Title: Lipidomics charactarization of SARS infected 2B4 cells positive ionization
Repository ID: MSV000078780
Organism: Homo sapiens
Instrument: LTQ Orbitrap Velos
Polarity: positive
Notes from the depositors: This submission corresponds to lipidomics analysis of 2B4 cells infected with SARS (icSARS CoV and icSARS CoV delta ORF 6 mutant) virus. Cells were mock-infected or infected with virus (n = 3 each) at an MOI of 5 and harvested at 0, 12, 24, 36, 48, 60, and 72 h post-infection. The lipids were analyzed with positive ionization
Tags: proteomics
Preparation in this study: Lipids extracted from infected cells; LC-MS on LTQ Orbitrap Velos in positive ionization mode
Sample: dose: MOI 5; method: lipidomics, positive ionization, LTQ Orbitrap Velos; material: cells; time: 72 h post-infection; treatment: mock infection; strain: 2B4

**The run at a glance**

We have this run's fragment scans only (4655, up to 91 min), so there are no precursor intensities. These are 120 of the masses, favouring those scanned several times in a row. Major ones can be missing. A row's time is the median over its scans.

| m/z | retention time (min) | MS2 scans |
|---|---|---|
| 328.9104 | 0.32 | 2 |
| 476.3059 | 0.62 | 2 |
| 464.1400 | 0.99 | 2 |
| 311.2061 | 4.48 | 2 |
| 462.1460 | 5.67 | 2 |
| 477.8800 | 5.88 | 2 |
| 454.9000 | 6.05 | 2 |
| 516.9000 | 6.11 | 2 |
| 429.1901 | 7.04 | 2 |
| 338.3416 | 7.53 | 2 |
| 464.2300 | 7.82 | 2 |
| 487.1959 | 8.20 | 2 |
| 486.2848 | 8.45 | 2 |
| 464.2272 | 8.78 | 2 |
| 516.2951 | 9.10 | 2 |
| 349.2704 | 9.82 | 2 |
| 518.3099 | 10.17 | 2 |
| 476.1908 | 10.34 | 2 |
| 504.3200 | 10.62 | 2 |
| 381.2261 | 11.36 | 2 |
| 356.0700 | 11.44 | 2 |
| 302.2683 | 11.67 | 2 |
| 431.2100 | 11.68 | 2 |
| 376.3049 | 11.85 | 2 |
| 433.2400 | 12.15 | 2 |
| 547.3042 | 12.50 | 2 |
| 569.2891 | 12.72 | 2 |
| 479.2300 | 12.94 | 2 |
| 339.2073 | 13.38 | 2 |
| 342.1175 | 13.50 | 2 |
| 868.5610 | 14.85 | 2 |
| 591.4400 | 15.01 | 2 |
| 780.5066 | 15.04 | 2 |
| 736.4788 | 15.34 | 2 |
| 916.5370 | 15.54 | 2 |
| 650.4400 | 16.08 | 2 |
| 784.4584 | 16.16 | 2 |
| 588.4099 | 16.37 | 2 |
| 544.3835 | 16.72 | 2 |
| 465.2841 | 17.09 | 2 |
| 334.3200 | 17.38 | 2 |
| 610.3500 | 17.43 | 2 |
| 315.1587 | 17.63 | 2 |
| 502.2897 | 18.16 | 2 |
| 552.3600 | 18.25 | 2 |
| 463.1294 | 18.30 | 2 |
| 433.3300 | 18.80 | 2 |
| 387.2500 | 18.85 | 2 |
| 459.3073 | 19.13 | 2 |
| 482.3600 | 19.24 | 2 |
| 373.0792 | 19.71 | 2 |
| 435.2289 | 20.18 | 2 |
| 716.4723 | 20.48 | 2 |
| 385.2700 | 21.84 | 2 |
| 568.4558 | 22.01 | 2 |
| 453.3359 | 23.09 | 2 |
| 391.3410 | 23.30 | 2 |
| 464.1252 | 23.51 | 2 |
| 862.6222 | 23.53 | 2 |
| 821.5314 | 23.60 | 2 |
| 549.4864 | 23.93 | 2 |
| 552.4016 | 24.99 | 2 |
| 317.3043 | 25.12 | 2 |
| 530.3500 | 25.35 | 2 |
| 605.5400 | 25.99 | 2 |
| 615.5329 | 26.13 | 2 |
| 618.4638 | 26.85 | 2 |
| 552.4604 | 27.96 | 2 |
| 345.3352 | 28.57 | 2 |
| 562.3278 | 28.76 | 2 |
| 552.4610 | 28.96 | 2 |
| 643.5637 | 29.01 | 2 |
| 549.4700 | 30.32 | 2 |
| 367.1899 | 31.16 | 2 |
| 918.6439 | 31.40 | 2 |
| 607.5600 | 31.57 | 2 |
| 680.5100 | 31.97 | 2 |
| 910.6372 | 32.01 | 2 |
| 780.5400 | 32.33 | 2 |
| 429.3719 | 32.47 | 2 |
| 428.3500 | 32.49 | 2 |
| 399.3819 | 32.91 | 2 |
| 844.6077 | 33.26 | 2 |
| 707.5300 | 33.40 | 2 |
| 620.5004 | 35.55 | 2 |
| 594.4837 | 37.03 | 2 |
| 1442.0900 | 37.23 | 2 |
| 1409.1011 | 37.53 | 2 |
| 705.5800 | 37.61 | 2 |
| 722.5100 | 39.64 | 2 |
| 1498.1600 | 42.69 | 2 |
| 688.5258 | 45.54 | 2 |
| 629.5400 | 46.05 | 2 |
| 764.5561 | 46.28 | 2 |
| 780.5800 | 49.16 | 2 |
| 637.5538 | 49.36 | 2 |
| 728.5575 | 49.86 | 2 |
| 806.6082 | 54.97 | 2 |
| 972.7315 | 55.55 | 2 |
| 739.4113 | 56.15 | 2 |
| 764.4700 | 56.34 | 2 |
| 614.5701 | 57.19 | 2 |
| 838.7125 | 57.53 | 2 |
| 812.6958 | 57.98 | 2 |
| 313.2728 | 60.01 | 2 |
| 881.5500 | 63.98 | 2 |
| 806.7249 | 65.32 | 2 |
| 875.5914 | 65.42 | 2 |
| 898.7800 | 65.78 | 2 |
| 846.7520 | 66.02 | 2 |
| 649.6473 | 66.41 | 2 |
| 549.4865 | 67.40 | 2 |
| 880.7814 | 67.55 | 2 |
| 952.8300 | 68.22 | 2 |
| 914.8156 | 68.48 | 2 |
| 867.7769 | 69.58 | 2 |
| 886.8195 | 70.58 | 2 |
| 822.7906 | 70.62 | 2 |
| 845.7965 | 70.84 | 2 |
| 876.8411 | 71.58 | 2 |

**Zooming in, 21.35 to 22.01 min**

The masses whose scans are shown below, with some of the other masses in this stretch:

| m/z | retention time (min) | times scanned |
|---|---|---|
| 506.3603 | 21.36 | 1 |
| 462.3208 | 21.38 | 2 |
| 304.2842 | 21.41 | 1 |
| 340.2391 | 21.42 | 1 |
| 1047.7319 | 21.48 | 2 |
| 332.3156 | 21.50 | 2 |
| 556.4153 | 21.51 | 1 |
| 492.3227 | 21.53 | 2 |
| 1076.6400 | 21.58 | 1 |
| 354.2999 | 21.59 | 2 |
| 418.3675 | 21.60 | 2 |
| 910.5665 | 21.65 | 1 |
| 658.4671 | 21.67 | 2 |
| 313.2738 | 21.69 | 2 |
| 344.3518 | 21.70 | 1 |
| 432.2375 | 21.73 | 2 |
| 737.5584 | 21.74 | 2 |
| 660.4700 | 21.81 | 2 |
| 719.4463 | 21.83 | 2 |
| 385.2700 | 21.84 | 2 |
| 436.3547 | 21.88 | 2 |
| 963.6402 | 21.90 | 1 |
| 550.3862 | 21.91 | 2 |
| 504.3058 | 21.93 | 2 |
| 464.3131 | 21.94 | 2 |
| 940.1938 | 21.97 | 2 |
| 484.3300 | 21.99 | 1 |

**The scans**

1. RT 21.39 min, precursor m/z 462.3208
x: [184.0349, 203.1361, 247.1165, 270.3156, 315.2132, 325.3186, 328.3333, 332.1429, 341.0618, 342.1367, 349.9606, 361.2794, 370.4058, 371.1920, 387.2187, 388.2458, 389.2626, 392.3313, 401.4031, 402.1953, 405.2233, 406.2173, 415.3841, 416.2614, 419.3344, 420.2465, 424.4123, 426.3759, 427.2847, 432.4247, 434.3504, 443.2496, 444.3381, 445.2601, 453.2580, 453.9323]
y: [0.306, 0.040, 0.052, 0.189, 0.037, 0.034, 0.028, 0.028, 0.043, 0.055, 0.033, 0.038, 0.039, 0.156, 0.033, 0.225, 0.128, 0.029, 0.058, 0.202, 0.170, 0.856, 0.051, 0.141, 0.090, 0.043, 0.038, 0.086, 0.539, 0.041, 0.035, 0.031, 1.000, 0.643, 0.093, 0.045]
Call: Tentative composition C27H44NO5+. Some main peaks are unassigned, so the spectrum may be mixed.

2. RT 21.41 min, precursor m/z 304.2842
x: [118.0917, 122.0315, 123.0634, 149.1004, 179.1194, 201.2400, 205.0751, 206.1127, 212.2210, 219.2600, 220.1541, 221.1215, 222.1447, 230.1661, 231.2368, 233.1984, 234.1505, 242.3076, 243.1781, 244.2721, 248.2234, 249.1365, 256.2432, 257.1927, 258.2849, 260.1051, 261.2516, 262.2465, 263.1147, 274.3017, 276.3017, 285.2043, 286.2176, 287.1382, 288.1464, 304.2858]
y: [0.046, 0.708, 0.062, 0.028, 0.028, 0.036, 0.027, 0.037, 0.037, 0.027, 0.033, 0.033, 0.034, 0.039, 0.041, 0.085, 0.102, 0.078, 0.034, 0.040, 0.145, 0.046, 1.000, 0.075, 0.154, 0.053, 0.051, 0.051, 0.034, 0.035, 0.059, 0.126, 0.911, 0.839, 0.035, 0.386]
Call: Ion formula C17H38NO3+; adduct and structure open. A better scan would help confirm this. Some main peaks are unassigned, so the spectrum may be mixed.

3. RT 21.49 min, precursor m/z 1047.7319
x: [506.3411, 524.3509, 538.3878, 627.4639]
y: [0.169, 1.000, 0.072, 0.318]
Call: Ion formula C52H109N2O14P2+; adduct and structure open. A better scan would help confirm this. Some main peaks are unassigned, so the spectrum may be mixed.

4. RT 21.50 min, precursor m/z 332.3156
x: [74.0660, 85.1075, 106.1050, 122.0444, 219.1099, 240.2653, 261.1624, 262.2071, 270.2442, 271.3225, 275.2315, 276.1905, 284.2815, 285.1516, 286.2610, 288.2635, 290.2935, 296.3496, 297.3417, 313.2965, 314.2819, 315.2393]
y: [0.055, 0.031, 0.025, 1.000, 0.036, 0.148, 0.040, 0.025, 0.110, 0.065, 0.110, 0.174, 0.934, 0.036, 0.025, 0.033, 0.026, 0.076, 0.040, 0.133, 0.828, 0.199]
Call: Ion formula C19H42NO3+; adduct and structure open. A better scan would help confirm this.

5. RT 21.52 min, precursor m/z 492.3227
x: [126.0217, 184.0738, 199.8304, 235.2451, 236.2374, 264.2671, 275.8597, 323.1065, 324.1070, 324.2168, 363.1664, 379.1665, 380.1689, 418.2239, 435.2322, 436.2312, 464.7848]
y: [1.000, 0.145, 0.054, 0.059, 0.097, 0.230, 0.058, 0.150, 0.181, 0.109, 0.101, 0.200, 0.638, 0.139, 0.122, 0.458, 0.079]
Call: Ion formula C28H47NO4P+; adduct and structure open. Another ion of the same compound would help confirm this.

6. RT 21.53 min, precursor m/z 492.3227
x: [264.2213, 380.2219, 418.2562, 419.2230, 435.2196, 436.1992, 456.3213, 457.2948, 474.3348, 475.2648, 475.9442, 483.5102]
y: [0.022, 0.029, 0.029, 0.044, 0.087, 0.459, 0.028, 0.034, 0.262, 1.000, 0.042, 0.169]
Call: Ion formula C28H47NO4P+; adduct and structure open. Another ion of the same compound would help confirm this. Some main peaks are unassigned, so the spectrum may be mixed.

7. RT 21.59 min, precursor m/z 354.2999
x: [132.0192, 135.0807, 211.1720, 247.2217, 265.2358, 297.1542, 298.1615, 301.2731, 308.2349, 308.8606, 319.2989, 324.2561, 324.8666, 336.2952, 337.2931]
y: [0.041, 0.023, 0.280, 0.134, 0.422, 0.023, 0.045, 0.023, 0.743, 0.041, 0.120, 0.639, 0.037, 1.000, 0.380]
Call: Tentative composition C21H40NO3+. Some main peaks are unassigned, so the spectrum may be mixed.

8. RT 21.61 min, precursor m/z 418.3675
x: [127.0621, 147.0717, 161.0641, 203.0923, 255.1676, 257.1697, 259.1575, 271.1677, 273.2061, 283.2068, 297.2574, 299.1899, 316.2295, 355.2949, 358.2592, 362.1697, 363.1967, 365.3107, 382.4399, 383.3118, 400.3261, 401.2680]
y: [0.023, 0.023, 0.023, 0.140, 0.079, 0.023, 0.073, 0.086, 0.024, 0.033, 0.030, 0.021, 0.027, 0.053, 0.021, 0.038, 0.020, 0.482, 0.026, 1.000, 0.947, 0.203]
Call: Tentative composition C27H48NO2+. Some main peaks are unassigned, so the spectrum may be mixed.

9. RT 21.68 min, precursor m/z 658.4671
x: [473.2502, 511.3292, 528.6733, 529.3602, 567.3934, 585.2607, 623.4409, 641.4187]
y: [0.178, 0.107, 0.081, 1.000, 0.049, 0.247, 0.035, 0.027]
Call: Ion formula C39H64NO7+; adduct and structure open. A better scan would help confirm this. Some main peaks are unassigned, so the spectrum may be mixed.

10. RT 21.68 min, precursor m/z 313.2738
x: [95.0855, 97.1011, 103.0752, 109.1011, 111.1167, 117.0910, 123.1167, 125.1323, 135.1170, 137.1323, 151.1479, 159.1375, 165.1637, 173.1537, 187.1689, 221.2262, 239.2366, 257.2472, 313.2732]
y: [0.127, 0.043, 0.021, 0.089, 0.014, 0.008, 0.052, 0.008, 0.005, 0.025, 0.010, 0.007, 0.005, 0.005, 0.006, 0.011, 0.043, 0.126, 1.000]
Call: Likely the lipid MG 16:0 (C19H38O4, [M+H-H2O]+). (p = 0.74).
Annotated peaks:
313.2732 = C19H37O3+ (precursor)
257.2472 = C16H33O2+ (C3H4O lost)
239.2366 = C16H31O+ (C3H6O2 lost)
221.2262 = C16H29+ (C3H8O3 lost)
187.1689 = C11H23O2+
173.1537 = C10H21O2+
165.1637 = C12H21+
159.1375 = C9H19O2+
151.1479 = C11H19+
137.1323 = C10H17+
135.1170 = C10H15+
125.1323 = C9H17+
123.1167 = C9H15+
117.0910 = C6H13O2+
111.1167 = C8H15+
109.1011 = C8H13+
103.0752 = C5H11O2+
97.1011 = C7H13+
95.0855 = C7H11+

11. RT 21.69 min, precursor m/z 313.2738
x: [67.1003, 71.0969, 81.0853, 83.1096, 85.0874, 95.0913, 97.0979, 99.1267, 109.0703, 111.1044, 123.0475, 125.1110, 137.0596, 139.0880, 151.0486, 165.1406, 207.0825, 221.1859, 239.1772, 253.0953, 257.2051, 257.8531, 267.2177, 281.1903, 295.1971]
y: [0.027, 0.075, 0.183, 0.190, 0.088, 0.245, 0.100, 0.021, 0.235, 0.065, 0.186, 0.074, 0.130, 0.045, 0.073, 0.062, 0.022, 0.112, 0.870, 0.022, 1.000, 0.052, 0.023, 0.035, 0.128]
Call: Ion formula C19H37O3+; adduct and structure open. A better scan would help confirm this. Some main peaks are unassigned, so the spectrum may be mixed.

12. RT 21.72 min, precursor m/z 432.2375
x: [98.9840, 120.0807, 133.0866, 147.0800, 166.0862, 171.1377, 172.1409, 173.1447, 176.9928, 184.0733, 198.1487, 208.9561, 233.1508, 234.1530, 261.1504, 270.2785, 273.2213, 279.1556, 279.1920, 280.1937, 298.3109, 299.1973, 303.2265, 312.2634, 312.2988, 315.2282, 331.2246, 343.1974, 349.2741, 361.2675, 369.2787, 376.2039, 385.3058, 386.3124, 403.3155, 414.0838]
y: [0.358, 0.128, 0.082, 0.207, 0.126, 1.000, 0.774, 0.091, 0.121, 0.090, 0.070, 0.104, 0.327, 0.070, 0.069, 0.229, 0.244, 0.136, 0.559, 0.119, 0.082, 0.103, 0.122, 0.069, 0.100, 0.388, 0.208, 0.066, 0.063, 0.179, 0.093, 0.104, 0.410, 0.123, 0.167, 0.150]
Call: Fragments with one fitting formula: 133.0866 C6H13O3+, 120.0807 C8H10N+. No formula scored well. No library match.

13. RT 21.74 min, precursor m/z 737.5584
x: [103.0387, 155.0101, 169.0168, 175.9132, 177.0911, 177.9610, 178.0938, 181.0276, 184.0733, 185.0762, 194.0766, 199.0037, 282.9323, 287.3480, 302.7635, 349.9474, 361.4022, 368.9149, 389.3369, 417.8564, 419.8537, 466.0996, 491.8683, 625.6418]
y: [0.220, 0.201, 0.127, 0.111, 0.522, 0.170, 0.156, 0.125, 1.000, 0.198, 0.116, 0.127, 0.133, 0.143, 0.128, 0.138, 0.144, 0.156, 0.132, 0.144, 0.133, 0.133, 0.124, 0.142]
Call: Tentative composition C42H78N2O6P+.

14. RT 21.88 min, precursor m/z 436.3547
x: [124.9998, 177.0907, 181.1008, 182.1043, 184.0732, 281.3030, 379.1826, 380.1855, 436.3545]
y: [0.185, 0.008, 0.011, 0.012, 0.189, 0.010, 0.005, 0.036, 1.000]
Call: C23H51NO4P+; most likely C23H50NO4P as [M+H]+. No structure assigned. (p = 0.81).
Annotated peaks:
436.3545 = C23H51NO4P+ (precursor)
184.0732 = C5H15NO4P+
124.9998 = C2H6O4P+
Structure candidates, most likely first:
2-[hydroxy(octadecoxy)phosphoryl]oxyethyl-trimethylazanium, CCCCCCCCCCCCCCCCCCOP(=O)([O-])OCC[N+](C)(C)C as [M+H]+, p=0.48
CCCCCCCCCCCCCCCCC(C)OP(=O)(O)OCC[N+](C)(C)C as [M+H]+, p=0.05
not listed, p=0.47

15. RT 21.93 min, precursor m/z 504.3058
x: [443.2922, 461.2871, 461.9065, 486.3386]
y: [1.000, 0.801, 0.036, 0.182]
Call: Ion formula C23H48NNaO7P+; adduct and structure open. A better scan would help confirm this.

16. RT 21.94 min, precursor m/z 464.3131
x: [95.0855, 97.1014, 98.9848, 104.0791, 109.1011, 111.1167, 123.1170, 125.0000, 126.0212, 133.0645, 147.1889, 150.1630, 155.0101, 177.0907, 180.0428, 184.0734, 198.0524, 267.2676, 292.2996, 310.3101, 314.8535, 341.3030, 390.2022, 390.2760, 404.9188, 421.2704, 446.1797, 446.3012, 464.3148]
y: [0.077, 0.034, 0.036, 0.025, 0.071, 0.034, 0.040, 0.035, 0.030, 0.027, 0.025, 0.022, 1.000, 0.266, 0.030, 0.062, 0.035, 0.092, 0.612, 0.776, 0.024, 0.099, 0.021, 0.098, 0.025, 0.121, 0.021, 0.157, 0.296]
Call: C23H47NO6P+; most likely C23H46NO6P as [M+H]+. No structure assigned. (p = 0.72).
Annotated peaks:
464.3148 = C23H47NO6P+ (precursor)
446.3012 = C23H45NO5P+ (H2O lost)
421.2704 = C21H42O6P+ (C2H5N lost)
390.2760 = C20H41NO4P+ (C3H6O2 lost)
341.3030 = C21H41O3+
310.3101 = C20H40NO+
292.2996 = C20H38N+
267.2676 = C18H35O+
184.0734 = C5H15NO4P+
177.0907 = C11H13O2+
155.0101 = C3H8O5P+
123.1170 = C9H15+
109.1011 = C8H13+
95.0855 = C7H11+

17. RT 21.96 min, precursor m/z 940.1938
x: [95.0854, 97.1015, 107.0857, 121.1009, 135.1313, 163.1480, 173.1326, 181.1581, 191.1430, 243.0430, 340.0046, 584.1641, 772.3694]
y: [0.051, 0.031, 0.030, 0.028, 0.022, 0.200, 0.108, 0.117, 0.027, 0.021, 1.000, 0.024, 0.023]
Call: Fragments with one fitting formula: 173.1326 C13H17+, 163.1480 C12H19+, 95.0854 C7H11+. No formula scored well. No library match.

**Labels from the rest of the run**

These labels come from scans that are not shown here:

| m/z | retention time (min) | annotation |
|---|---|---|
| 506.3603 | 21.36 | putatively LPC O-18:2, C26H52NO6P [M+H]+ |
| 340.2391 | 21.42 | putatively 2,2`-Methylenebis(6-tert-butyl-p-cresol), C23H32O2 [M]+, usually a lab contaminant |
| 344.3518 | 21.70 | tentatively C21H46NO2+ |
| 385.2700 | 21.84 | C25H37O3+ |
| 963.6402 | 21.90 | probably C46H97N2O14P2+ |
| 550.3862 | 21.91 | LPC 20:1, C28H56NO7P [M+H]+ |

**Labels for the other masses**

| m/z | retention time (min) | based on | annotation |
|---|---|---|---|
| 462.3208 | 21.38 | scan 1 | tentatively C27H44NO5+ (the spectrum may be mixed) |
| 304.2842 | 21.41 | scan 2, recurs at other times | probably C17H38NO3+ (the spectrum may be mixed) (perhaps background, or a peak's tail) |
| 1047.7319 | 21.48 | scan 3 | probably C52H109N2O14P2+ (the spectrum may be mixed) |
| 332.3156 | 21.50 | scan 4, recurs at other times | probably C19H42NO3+ (perhaps background, or a peak's tail) |
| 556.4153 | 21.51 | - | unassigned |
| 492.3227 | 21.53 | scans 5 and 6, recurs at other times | probably C28H47NO4P+ (perhaps background, or a peak's tail) |
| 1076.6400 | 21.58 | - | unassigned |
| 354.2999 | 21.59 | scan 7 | tentatively C21H40NO3+ (the spectrum may be mixed) |
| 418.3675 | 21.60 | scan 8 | tentatively C27H48NO2+ (the spectrum may be mixed) |
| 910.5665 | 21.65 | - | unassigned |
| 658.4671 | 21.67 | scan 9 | probably C39H64NO7+ (the spectrum may be mixed) |
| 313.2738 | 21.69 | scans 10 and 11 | likely MG 16:0, C19H38O4 [M+H-H2O]+ |
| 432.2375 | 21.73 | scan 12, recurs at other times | unassigned (perhaps background, or a peak's tail) |
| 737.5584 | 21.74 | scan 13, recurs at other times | tentatively C42H78N2O6P+ (perhaps background, or a peak's tail) |
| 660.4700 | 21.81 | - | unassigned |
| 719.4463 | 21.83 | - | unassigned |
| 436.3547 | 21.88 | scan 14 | probably C23H50NO4P [M+H]+ |
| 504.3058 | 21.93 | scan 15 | probably C23H48NNaO7P+ |
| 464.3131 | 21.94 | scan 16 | probably C23H46NO6P [M+H]+ |
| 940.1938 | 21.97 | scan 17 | unassigned |
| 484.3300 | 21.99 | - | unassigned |